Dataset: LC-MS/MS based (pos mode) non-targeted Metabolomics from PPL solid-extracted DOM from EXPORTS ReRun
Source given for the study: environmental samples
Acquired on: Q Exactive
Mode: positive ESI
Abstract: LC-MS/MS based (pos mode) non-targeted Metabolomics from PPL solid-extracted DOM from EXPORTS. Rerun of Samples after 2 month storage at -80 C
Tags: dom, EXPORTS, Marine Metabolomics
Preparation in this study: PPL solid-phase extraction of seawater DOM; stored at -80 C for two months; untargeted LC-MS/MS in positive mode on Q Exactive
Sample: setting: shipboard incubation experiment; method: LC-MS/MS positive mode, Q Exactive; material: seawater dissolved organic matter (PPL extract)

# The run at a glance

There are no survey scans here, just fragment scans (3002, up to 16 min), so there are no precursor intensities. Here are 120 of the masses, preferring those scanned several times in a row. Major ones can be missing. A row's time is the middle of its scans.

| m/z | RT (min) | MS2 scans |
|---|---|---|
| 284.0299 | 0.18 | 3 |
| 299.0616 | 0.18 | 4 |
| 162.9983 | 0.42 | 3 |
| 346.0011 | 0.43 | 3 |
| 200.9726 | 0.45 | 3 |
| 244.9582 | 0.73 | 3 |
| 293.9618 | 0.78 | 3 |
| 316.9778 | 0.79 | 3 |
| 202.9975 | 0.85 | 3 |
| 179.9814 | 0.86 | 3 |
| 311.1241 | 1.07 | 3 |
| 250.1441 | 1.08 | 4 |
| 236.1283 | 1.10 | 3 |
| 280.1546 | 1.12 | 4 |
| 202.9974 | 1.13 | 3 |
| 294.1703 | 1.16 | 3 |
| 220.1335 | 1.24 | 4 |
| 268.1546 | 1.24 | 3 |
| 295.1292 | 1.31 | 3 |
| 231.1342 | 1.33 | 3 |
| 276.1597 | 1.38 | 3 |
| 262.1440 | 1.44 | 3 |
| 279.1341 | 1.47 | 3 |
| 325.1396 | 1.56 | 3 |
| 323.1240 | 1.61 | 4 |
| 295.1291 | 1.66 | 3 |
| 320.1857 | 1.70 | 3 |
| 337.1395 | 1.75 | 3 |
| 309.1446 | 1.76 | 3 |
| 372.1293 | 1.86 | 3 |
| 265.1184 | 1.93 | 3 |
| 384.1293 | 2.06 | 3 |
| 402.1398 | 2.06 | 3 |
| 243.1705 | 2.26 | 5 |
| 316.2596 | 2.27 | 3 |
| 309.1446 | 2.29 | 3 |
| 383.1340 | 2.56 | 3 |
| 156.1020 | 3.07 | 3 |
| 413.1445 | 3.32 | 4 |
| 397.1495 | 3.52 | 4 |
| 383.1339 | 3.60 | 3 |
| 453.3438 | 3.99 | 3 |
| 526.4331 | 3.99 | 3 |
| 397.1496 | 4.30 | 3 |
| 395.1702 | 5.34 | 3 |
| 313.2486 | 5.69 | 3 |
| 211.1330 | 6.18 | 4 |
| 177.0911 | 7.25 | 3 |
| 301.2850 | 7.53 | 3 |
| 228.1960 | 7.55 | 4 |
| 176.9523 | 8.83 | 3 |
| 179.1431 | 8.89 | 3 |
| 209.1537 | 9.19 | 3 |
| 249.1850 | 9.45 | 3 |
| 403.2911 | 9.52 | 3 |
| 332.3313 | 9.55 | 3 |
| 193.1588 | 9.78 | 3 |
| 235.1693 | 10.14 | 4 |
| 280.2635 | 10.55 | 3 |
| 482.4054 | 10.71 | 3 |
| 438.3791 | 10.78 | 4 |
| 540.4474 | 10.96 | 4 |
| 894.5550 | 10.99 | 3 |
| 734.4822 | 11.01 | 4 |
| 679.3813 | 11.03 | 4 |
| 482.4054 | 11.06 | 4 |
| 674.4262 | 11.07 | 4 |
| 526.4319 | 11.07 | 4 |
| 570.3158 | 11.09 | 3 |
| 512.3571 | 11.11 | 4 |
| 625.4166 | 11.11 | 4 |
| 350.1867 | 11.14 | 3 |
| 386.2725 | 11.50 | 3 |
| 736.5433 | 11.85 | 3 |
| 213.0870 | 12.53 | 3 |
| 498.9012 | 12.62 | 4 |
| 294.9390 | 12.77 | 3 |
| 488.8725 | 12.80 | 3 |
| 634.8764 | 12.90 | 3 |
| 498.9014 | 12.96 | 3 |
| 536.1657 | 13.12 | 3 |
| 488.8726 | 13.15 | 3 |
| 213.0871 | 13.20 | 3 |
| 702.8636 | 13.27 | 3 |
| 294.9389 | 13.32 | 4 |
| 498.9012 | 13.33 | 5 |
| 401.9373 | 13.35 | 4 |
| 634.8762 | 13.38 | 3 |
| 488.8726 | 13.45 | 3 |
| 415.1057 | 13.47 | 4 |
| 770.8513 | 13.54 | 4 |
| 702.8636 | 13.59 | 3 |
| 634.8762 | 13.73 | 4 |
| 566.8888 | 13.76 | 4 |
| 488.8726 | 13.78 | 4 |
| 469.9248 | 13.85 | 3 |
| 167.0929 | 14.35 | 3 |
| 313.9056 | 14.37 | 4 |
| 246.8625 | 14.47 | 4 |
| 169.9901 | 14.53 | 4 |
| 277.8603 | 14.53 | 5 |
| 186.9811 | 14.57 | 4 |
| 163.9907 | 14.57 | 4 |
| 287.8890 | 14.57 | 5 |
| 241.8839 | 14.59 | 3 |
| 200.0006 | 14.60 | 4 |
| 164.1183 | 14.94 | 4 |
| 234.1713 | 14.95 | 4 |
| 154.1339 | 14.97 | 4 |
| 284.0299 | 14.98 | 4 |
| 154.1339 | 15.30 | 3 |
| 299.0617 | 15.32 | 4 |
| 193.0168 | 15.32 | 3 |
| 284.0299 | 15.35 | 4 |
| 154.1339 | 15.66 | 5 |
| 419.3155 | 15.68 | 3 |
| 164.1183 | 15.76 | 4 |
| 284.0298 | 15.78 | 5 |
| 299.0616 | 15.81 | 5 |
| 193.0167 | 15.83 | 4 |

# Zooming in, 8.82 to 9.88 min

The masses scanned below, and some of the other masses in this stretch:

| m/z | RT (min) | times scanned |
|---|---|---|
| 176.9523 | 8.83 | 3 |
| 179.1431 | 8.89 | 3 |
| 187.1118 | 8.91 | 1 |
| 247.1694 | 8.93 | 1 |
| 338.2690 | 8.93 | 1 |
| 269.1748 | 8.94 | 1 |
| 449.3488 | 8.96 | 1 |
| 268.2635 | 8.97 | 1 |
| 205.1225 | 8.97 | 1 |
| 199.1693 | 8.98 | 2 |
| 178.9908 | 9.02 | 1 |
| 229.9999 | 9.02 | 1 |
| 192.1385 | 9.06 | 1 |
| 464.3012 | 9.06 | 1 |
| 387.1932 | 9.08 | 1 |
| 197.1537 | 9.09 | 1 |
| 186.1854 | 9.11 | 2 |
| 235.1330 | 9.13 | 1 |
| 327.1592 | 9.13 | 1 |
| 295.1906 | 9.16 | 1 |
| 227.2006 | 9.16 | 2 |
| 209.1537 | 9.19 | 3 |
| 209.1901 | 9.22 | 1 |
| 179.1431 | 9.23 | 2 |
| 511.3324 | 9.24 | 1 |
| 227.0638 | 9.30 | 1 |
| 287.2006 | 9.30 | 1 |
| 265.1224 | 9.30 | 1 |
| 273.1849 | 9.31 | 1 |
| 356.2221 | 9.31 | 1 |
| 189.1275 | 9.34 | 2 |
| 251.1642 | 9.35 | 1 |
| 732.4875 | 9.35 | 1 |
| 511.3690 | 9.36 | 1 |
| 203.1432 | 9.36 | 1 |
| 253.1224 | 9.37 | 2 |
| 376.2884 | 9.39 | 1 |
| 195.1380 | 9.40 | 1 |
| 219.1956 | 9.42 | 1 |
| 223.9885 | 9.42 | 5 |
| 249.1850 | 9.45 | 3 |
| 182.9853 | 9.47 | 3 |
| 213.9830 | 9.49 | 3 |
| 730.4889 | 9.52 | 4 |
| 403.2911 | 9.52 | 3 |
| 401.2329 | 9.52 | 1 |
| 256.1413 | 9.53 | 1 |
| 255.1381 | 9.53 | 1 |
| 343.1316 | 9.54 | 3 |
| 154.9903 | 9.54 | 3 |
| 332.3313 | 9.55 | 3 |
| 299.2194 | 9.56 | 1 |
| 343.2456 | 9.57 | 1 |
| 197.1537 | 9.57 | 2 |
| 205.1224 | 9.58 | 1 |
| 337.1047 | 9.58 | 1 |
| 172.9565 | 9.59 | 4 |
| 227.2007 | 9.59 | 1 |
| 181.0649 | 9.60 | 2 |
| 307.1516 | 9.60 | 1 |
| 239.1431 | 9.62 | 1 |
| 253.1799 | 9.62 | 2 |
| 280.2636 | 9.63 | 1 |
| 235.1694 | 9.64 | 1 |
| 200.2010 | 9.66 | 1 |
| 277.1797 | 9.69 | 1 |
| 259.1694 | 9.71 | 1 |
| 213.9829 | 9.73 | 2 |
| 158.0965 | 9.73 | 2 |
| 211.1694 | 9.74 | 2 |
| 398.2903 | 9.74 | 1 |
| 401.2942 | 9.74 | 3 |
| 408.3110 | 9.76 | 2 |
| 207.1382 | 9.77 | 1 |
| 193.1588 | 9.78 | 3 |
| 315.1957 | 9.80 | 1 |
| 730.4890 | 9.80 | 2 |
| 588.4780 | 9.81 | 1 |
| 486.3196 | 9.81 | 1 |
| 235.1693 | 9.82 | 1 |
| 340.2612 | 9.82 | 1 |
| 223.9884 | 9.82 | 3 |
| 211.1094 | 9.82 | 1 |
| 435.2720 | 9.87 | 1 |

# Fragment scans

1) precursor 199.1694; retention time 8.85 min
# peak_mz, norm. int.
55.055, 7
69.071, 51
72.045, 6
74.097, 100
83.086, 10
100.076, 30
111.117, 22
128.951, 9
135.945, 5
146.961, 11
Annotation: Composition C12H23O2+; not identified further. Some main peaks are unassigned, so the spectrum may be mixed.

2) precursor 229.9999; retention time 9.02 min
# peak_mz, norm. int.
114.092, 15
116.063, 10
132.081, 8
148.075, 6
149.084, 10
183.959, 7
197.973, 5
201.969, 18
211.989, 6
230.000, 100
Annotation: Precursor loses H2O to 211.989, C2H4 to 201.969, C2H6O to 183.959. Formula: undetermined. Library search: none.

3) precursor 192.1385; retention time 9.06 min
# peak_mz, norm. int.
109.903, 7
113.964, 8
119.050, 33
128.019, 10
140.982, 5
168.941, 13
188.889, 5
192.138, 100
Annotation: Tentative composition C12H18NO+. This ion alone may not settle the call.

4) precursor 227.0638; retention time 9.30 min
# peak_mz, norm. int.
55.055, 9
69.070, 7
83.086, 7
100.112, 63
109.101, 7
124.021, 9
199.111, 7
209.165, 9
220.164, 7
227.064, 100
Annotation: Formula: undetermined. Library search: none.

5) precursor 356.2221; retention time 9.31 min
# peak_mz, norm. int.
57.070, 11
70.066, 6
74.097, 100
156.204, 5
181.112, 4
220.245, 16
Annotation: Tentative composition C22H30NO3+. Estimated probability 0.73.
Peak formulas, by exact mass: 57.070 C4H9+; 70.066 C4H8N+; 74.097 C4H12N+

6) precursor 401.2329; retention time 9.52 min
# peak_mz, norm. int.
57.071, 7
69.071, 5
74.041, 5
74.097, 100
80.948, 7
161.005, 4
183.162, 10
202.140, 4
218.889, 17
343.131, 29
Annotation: Composition C24H33O5+; not identified further. This scan alone may not settle the call. Some main peaks are unassigned, so the spectrum may be mixed.

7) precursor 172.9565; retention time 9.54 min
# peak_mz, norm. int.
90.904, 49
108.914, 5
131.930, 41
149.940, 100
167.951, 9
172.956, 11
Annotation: Reads as inorganic or metal-containing ion. Estimated probability 0.80.

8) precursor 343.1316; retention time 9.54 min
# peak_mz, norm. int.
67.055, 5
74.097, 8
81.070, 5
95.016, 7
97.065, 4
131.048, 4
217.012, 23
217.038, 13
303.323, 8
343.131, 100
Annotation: Low-mass fragments fit 97.065 C6H9O+, 81.070 C6H9+, 74.097 C4H12N+, 67.055 C5H7+. Formula: undetermined. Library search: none.

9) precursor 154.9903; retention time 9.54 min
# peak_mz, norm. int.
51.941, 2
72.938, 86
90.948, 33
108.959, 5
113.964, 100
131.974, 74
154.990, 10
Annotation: Reads as inorganic or metal-containing ion. Estimated probability 0.80.

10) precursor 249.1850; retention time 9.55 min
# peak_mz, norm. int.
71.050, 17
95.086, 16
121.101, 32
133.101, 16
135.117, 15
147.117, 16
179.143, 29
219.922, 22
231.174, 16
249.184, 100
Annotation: Ion C16H25O2+, likely [M+H]+ of C16H24O2; structure open. Estimated probability 0.86.
Peak formulas, by exact mass: 71.050 C4H7O+; 95.086 C7H11+; 121.101 C9H13+; 133.101 C10H13+; 135.117 C10H15+; 147.117 C11H15+; 179.143 C12H19O+ (loss of C4H6O); 249.184 precursor

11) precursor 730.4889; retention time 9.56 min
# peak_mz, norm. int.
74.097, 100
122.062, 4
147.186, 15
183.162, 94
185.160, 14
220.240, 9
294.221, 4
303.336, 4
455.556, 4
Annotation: Low-mass fragments fit 74.097 C4H12N+. Tentative formulas, best first: C42H68NO9+ 0.44. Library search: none.

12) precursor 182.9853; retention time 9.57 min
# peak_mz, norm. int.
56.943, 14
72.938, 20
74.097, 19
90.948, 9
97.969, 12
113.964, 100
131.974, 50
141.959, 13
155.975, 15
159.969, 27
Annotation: Reads as inorganic or metal-containing ion. Estimated probability 0.80.

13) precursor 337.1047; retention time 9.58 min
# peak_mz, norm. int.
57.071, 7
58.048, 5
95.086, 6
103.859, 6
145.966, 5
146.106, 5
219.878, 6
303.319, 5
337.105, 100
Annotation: Composition C18H18NaO5+; not identified further. This ion alone may not settle the call.

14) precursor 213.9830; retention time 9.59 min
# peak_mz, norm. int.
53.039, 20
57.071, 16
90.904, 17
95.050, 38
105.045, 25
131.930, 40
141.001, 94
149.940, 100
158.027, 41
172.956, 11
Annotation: Reads as inorganic or metal-containing ion. This scan alone may not settle the call. Estimated probability 0.78.

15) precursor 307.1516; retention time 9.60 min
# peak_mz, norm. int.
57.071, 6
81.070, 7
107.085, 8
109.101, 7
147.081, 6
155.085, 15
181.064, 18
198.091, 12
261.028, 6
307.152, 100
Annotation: Tentative composition C15H24NaO5+. This spectrum alone may not be enough to confirm it. Estimated probability 0.77.
Peak formulas, by exact mass: 57.071 C4H9+; 81.070 C6H9+; 107.085 C8H11+; 109.101 C8H13+; 147.081 C10H11O+; 155.085 C12H11+; 307.152 precursor

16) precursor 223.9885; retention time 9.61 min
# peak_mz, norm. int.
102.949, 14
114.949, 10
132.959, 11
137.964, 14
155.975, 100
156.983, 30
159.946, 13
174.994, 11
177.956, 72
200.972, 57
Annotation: Reads as inorganic or metal-containing ion. Estimated probability 0.80.

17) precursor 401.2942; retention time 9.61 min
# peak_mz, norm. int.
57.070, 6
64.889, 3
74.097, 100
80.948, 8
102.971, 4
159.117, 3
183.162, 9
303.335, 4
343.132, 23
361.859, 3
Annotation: Low-mass fragments fit 74.097 C4H12N+, 57.070 C4H9+. Formula: undetermined. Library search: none.

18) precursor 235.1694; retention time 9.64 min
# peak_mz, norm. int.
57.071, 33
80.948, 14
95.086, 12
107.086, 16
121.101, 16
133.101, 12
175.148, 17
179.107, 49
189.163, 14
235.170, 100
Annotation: Ion C15H23O2+, likely [M+H]+ of C15H22O2; structure open. Estimated probability 0.85.
Peak formulas, by exact mass: 57.071 C4H9+; 95.086 C7H11+; 107.086 C8H11+; 121.101 C9H13+; 133.101 C10H13+; 175.148 C13H19+ (loss of C2H4O2); 179.107 C11H15O2+ (loss of C4H8); 235.170 precursor
Possible structures for C15H22O2 [M+H]+ (probability): 0.11 3,5-Ditert-butyl-4-hydroxybenzaldehyde, CC(C)(C)c1cc(C=O)cc(C(C)(C)C)c1O; 0.04 CC1=C(C#CC(C)(C)C)C(C)(C)CC(O)C1=O; 0.03 3,7,11-trimethyldodeca-2,4,6,10-tetraenoic acid, CC(C)=CCCC(C)=CC=CC(C)=CC(=O)O; 0.82 something else

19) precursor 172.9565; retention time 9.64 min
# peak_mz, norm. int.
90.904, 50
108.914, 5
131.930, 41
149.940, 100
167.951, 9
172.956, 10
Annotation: Reads as inorganic or metal-containing ion. Estimated probability 0.80.

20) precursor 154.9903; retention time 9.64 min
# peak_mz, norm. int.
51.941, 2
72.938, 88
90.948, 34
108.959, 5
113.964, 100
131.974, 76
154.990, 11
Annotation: Reads as inorganic or metal-containing ion. Estimated probability 0.80.

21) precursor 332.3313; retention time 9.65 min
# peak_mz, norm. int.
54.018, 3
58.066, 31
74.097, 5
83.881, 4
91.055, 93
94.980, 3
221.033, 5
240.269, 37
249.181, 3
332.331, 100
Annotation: [M]+ of C23H42N; probably Benzyl-dimethyl-tetradecylammonium, CCCCCCCCCCCCCC[N+](C)(C)Cc1ccccc1 or a near isomer. Estimated probability 0.79. Class: Benzene and substituted derivatives.
Peak formulas, by exact mass: 58.066 C3H8N+; 74.097 C4H12N+; 91.055 C7H7+; 240.269 C16H34N+ (loss of C7H8); 332.331 precursor

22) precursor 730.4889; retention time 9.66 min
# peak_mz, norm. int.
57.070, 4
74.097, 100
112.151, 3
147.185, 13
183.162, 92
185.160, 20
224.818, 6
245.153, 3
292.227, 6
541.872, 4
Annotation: Tentative formulas, best first: C42H68NO9+ 0.51. If right, neutral C42H67NO9, [M+H]+. Assuming C42H68NO9+: fragment formulas: 292.227 C18H30NO2+, 74.097 C4H12N+. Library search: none.

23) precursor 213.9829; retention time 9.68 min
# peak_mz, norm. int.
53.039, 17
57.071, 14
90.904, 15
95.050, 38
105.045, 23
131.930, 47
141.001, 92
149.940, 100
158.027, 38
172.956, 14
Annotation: Reads as inorganic or metal-containing ion. This scan alone may not settle the call. Estimated probability 0.78.

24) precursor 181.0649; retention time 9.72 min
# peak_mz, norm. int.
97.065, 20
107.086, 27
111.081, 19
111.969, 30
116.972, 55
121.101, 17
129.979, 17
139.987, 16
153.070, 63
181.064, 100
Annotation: Composition C13H9O+; not identified further.

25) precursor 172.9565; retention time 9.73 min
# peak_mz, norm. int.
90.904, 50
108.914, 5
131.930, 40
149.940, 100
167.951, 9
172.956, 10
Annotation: Reads as inorganic or metal-containing ion. Estimated probability 0.80.

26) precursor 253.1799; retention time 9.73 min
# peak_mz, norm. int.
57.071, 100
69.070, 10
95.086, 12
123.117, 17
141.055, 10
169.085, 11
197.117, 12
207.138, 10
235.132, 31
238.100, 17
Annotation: Ion C15H25O3+, likely [M+H]+ of C15H24O3; structure open. Estimated probability 0.84.
Peak formulas, by exact mass: 57.071 C4H9+; 69.070 C5H9+; 95.086 C7H11+; 123.117 C9H15+; 141.055 C7H9O3+; 169.085 C9H13O3+ (loss of C6H12); 197.117 C11H17O3+ (loss of C4H8); 207.138 C13H19O2+ (loss of C2H6O)

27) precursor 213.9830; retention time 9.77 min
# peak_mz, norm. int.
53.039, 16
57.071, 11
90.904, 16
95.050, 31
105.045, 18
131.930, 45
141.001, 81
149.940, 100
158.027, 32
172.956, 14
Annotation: Reads as inorganic or metal-containing ion. This scan alone may not settle the call. Estimated probability 0.78.

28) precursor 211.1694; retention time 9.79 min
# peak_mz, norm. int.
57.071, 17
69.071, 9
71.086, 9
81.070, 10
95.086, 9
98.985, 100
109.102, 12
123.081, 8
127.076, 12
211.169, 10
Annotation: Ion C13H23O2+, likely [M+H]+ of C13H22O2; structure open. Some main peaks are unassigned, so the spectrum may be mixed.

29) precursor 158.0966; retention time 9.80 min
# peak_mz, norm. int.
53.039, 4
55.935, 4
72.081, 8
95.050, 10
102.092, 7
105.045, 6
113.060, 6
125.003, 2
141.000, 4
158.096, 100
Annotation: Formula: undetermined. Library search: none.

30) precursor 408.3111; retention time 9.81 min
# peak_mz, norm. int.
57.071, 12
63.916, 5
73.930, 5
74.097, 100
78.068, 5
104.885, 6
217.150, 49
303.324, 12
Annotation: Tentative composition C24H42NO4+. This scan alone may not settle the call. Estimated probability 0.88.
Peak formulas, by exact mass: 57.071 C4H9+; 74.097 C4H12N+

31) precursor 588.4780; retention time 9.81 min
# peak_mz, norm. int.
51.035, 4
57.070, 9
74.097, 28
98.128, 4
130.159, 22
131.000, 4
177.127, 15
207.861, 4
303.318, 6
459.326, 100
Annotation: Tentative formulas, best first: C40H62NO2+ 0.84. Assuming C40H62NO2+: peaks explained: 459.326 C32H43O2+, 177.127 C12H17O+, 130.159 C8H20N+, 74.097 C4H12N+, 57.070 C4H9+. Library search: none.

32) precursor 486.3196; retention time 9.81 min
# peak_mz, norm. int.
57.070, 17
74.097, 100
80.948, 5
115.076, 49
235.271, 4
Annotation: Low-mass fragments fit 115.076 C6H11O2+, 74.097 C4H12N+, 57.070 C4H9+. Tentative formulas, best first: C22H49NO8P+ 0.28. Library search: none.

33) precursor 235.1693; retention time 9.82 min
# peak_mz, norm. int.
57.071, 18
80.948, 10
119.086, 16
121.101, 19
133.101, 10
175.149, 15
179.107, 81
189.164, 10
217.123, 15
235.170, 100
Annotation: Ion C15H23O2+, likely [M+H]+ of C15H22O2; structure open. Estimated probability 0.85.
Peak formulas, by exact mass: 57.071 C4H9+; 119.086 C9H11+; 121.101 C9H13+; 133.101 C10H13+; 175.149 C13H19+ (loss of C2H4O2); 179.107 C11H15O2+ (loss of C4H8); 189.164 C14H21+ (loss of CH2O2); 235.170 precursor
Possible structures for C15H22O2 [M+H]+ (probability): 0.16 3,5-Ditert-butyl-4-hydroxybenzaldehyde, CC(C)(C)c1cc(C=O)cc(C(C)(C)C)c1O; 0.84 something else

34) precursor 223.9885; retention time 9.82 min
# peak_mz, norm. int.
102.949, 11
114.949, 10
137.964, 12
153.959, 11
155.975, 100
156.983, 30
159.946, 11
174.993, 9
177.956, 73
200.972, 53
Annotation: Reads as inorganic or metal-containing ion. Estimated probability 0.80.

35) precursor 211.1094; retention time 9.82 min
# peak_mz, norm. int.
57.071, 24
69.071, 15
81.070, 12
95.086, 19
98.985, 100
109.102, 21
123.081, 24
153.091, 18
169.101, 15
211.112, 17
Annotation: Tentative composition C8H20O4P+. Estimated probability 0.73.
Peak formulas, by exact mass: 57.071 C4H9+; 69.071 C5H9+; 81.070 C6H9+; 95.086 C7H11+; 98.985 H4O4P+; 109.102 C8H13+; 123.081 C8H11O+; 211.112 precursor

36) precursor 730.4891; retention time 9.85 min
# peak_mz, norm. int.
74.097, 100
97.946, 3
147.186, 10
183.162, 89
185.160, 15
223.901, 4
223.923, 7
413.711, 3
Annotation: Low-mass fragments fit 74.097 C4H12N+. Tentative formulas, best first: C42H68NO9+ 0.50. If right, neutral C42H67NO9, [M+H]+. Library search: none.

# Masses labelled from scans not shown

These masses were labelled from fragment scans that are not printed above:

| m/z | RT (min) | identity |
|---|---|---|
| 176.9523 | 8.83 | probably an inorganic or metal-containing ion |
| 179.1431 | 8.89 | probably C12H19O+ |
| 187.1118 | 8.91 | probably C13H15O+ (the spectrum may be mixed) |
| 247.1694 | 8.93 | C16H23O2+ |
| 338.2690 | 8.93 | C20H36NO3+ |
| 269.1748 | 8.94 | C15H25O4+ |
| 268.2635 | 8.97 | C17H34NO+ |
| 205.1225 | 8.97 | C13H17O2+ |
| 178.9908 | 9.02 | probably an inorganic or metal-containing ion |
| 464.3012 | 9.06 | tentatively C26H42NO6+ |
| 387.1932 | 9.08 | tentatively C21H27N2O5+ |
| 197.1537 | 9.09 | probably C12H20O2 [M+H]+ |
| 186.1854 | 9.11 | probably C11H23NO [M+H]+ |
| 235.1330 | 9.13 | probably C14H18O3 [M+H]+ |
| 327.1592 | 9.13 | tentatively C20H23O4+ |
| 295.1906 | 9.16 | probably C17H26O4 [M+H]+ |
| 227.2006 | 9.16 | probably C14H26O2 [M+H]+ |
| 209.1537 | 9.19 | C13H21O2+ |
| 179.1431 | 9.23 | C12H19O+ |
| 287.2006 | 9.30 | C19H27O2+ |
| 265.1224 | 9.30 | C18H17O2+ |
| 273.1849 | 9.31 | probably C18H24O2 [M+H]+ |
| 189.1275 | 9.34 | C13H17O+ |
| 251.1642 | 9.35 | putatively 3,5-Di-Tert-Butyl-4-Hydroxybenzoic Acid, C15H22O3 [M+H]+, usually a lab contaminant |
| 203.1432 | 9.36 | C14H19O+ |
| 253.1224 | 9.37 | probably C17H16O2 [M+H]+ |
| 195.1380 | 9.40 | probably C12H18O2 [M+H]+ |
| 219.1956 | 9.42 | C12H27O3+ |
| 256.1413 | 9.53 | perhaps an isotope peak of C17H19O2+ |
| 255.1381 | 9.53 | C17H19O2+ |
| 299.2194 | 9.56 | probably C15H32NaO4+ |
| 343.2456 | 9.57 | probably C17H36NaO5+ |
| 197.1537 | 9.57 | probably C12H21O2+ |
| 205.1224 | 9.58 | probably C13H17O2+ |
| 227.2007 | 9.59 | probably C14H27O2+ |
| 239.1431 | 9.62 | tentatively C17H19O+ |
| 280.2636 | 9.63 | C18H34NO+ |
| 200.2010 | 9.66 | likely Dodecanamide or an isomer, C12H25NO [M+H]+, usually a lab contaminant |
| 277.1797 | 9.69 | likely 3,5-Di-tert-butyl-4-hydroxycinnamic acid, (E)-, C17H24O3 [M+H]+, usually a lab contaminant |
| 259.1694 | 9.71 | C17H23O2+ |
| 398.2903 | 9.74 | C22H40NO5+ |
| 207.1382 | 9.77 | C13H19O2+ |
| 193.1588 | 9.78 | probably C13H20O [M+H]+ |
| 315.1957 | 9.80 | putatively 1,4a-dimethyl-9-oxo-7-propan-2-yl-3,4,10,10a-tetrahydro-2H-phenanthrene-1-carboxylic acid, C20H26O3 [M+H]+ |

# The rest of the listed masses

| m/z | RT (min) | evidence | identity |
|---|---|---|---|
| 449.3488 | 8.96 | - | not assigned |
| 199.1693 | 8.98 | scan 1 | probably C12H23O2+ (the spectrum may be mixed) |
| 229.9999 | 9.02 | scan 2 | not assigned |
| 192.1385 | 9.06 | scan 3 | tentatively C12H18NO+ |
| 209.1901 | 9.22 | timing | probably [M+H-H2O]+ of the molecule that gives 227.2006 (C14H26O2) |
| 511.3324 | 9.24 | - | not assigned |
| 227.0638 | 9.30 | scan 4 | not assigned |
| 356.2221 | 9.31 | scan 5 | tentatively C22H30NO3+ |
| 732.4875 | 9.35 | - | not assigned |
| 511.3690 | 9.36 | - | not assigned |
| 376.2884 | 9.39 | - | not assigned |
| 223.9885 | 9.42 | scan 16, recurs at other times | probably an inorganic or metal-containing ion (perhaps background, or a peak's tail) |
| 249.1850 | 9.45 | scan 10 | probably C16H24O2 [M+H]+ |
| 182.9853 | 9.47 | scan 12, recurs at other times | probably an inorganic or metal-containing ion (perhaps background, or a peak's tail) |
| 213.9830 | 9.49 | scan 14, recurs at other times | probably an inorganic or metal-containing ion (perhaps background, or a peak's tail) |
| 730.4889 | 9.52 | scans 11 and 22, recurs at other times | not assigned (perhaps background, or a peak's tail) |
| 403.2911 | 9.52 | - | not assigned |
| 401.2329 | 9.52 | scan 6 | probably C24H33O5+ (the spectrum may be mixed) |
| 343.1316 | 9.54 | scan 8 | not assigned |
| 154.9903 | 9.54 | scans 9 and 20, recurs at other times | probably an inorganic or metal-containing ion (perhaps background, or a peak's tail) |
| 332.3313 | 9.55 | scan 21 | likely Benzyl-dimethyl-tetradecylammonium or an isomer, C23H42N [M]+, usually a lab contaminant |
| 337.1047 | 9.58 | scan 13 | probably C18H18NaO5+ |
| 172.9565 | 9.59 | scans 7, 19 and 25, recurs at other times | probably an inorganic or metal-containing ion (perhaps background, or a peak's tail) |
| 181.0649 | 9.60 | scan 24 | probably C13H9O+ |
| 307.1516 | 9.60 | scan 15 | tentatively C15H24NaO5+ |
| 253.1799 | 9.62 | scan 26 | probably C15H24O3 [M+H]+ |
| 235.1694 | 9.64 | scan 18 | probably C15H22O2 [M+H]+ |
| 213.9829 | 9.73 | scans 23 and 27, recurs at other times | probably an inorganic or metal-containing ion (perhaps background, or a peak's tail) |
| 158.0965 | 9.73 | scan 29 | not assigned |
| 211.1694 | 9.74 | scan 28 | probably C13H22O2 [M+H]+ (the spectrum may be mixed) |
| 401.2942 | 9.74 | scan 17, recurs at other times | not assigned (perhaps background, or a peak's tail) |
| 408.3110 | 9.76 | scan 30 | tentatively C24H42NO4+ |
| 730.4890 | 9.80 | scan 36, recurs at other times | not assigned (perhaps background, or a peak's tail) |
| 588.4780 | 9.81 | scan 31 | not assigned |
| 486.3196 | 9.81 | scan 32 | not assigned |
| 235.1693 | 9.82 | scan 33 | probably C15H22O2 [M+H]+ |
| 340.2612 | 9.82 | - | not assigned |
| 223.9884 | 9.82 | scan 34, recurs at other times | probably an inorganic or metal-containing ion (perhaps background, or a peak's tail) |
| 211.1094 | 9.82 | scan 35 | tentatively C8H20O4P+ |
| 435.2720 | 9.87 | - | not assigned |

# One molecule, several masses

- At 9.16 min, 2 masses probably come from one molecule, C14H26O2: 227.2006 [M+H]+ and 209.1901 [M+H-H2O]+.